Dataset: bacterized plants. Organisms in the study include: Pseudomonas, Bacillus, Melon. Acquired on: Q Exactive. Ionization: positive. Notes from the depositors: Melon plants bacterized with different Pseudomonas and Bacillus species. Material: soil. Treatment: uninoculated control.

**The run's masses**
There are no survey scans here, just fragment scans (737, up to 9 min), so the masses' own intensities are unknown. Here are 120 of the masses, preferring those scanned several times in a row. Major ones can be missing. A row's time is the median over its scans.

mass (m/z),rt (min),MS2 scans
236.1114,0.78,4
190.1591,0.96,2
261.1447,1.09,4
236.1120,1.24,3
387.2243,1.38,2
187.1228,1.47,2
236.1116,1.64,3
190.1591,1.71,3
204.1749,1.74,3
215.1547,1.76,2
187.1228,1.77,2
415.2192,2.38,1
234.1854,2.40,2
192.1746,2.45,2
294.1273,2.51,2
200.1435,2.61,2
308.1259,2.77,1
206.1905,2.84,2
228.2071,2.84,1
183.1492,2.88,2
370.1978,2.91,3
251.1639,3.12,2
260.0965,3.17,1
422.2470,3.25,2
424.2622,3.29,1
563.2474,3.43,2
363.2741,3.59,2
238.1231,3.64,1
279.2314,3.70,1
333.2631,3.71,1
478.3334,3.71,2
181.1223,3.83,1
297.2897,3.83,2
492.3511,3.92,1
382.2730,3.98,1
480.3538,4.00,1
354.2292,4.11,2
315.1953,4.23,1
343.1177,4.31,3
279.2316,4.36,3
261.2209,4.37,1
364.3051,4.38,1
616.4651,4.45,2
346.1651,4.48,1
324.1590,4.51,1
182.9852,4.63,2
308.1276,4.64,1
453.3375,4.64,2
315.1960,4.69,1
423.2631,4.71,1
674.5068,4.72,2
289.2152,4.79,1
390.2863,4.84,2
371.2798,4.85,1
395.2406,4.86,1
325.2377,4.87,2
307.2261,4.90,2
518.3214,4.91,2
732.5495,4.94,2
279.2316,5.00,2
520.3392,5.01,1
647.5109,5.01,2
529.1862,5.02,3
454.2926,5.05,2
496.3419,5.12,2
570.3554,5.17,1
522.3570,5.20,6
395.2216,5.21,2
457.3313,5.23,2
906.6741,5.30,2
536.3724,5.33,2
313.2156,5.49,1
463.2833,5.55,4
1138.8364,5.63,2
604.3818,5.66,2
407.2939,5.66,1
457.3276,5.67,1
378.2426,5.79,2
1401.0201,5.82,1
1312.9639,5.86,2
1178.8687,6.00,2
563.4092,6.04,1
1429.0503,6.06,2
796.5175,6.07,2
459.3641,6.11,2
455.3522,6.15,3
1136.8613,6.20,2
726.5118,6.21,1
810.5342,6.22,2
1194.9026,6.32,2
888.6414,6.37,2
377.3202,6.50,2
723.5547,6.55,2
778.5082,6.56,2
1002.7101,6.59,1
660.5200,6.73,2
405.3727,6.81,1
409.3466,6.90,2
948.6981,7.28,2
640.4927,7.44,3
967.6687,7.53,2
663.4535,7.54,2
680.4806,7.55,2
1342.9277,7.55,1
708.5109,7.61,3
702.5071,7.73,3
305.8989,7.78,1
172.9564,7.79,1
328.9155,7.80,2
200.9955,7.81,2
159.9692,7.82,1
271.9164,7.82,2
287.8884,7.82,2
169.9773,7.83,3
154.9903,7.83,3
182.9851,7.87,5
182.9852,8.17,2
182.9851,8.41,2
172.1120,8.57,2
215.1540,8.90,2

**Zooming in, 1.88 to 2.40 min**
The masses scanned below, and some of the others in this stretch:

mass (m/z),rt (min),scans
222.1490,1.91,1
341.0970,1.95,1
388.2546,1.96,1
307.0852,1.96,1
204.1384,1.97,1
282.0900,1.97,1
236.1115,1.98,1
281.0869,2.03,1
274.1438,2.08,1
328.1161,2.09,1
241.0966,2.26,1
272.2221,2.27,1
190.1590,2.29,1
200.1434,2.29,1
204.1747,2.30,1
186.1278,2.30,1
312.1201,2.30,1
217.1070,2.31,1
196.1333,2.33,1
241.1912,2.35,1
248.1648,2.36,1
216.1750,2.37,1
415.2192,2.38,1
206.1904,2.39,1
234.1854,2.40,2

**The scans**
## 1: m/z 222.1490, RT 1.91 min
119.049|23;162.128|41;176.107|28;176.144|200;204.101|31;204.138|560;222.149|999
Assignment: Ion formula C13H20NO2+; adduct and structure open. (p = 0.99)

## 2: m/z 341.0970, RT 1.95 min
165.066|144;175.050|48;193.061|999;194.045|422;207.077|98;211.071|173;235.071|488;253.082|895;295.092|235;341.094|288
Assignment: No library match. Tentative formulas, best first: C14H17N2O8+, score 0.86. If right, neutral C14H16N2O8, [M+H]+. Losses from the precursor: CH2O2 to 295.092, C6H8O6 to 165.066.

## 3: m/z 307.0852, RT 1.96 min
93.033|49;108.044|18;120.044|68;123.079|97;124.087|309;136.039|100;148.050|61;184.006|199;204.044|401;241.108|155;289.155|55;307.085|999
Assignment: Likely Cc1cc(C)nc(NS(=O)(=O)c2ccc(NC=O)cc2)n1 (C13H14N4O3S, [M+H]+). (p = 0.73). Class: Benzene and substituted derivatives.
Candidates for C13H14N4O3S [M+H]+, with the chance of each:
  Cc1cc(C)nc(NS(=O)(=O)c2ccc(NC=O)cc2)n1, p=73%
  not listed, p=27%

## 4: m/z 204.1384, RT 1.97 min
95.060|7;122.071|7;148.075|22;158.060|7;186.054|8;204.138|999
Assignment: C13H18NO+; most likely C13H17NO as [M+H]+. No structure assigned.

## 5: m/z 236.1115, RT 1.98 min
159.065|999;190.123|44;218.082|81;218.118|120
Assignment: Likely triacetin, CC(=O)OCC(COC(C)=O)OC(C)=O (C9H14O6, [M+NH4]+). (p = 0.81).
Candidates for C9H14O6 [M+NH4]+, with the chance of each:
  triacetin, CC(=O)OCC(COC(C)=O)OC(C)=O, p=81%
  1,1-diacetyloxypropan-2-yl acetate, CC(=O)OC(C)C(OC(C)=O)OC(C)=O, p=4%
  not listed, p=15%

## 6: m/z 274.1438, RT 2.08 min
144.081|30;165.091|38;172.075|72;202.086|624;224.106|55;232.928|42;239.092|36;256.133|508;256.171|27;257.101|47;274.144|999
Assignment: C16H20NO3+; most likely C16H19NO3 as [M+H]+. No structure assigned. (p = 0.80). Class: Quinolines and derivatives.
Candidates, with the chance of each:
  Edulinine, COc1c(CC(O)C(C)(C)O)c(=O)n(C)c2ccccc12 as [M+H-H2O]+, p=8%
  Orijanone, COc1c(CC(=O)C(C)C)c(=O)n(C)c2ccccc12 as [M+H]+, p=7%
  COc1c2c(nc3c(C)cccc13)OC(C(C)(C)O)C2 as [M+H]+ (in silico), p=4%
  COc1c(CC2OC2(C)C)c(=O)n(C)c2ccccc12 as [M+H]+, p=4%
  not listed, p=77%

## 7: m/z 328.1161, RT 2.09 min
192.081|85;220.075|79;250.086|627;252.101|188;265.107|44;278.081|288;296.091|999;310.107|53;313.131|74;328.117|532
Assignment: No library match. Tentative formulas, best first: C18H18NO5+, score 0.65; C16H19NNaO5+, score 0.14. If right, neutral C18H17NO5, [M+H]+. Losses from the precursor: CH4O to 296.091.

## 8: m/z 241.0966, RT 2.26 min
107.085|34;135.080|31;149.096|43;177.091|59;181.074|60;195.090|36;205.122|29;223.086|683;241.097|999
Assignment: [M+H]+ of C14H12N2O2; a weak lead is O=C(O)CCc1nccc2c1[nH]c1ccccc12 or something close to it. (p = 0.54).
Candidates for C14H12N2O2 [M+H]+, with the chance of each:
  O=C(O)CCc1nccc2c1[nH]c1ccccc12, p=10%
  not listed, p=90%

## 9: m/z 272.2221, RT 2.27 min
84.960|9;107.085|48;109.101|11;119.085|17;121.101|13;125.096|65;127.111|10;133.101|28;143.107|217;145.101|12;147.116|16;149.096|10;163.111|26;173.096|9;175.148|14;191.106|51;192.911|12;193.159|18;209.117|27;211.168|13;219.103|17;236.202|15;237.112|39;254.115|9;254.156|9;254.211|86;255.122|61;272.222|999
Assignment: C15H30NO3+; most likely C15H29NO3 as [M+H]+. No structure assigned. (p = 0.75)

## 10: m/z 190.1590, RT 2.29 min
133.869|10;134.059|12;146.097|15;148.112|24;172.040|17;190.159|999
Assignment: C13H20N+; most likely C13H19N as [M+H]+. No structure assigned.

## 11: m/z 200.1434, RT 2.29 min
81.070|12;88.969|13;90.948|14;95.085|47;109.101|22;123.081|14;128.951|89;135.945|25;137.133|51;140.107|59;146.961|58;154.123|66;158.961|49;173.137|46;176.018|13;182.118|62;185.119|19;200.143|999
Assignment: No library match. Formula: undetermined. Fragments with one fitting formula: 95.085 C7H11+, 81.070 C6H9+.

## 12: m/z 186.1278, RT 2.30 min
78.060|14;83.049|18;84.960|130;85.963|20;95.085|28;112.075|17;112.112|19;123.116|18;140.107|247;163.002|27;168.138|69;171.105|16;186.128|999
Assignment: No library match. Formula: undetermined.

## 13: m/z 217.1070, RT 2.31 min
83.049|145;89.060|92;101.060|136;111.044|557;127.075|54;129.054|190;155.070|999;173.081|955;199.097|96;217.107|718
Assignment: Tentatively Lactone G (AA-DEG), O=C1CCCCC(=O)OCCOCCO1 (C10H16O5, [M+H]+). (p = 0.62).
Candidates for C10H16O5 [M+H]+, with the chance of each:
  Lactone G (AA-DEG), O=C1CCCCC(=O)OCCOCCO1, p=62%
  not listed, p=38%

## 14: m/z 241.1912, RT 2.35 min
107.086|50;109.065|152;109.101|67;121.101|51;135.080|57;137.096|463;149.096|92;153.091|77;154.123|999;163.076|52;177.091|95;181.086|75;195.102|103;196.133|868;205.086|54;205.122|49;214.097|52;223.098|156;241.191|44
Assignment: C13H25N2O2+; most likely C13H24N2O2 as [M+H]+. No structure assigned. (p = 0.79)

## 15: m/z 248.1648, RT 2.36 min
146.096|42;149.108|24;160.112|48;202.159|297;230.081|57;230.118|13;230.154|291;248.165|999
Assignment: C15H22NO2+; most likely C15H21NO2 as [M+H]+. No structure assigned. (p = 0.84)

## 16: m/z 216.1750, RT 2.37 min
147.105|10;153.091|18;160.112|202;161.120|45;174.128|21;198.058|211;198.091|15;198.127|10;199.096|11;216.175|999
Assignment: Ion formula probably C15H22N+. (p = 0.51)

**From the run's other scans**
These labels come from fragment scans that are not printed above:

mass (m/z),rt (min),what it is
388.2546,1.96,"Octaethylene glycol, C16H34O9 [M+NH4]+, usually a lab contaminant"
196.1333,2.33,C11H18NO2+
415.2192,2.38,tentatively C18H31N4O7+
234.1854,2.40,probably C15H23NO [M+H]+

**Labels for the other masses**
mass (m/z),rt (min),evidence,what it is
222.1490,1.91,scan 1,C13H20NO2+
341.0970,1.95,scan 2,unknown
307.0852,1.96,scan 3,"likely Cc1cc(C)nc(NS(=O)(=O)c2ccc(NC=O)cc2)n1, C13H14N4O3S [M+H]+"
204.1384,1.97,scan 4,probably C13H17NO [M+H]+
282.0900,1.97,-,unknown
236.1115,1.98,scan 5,"likely triacetin, C9H14O6 [M+NH4]+"
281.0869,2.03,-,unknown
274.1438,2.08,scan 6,probably C16H19NO3 [M+H]+
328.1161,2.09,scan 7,unknown
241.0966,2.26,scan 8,"tentatively O=C(O)CCc1nccc2c1[nH]c1ccccc12 or an isomer, C14H12N2O2 [M+H]+"
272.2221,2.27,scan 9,probably C15H29NO3 [M+H]+
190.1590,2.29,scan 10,probably C13H19N [M+H]+
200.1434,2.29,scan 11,unknown
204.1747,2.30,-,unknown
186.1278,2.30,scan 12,unknown
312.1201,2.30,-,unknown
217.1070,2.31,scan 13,"tentatively Lactone G (AA-DEG), C10H16O5 [M+H]+, usually a lab contaminant"
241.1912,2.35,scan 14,probably C13H24N2O2 [M+H]+
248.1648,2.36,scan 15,probably C15H21NO2 [M+H]+
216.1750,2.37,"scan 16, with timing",probably [M+H-H2O]+ of the molecule that gives 234.1854 (C15H23NO)
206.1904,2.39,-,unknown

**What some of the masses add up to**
- At 2.40 min, 2 masses probably come from one molecule, C15H23NO: 234.1854 [M+H]+ and 216.1750 [M+H-H2O]+.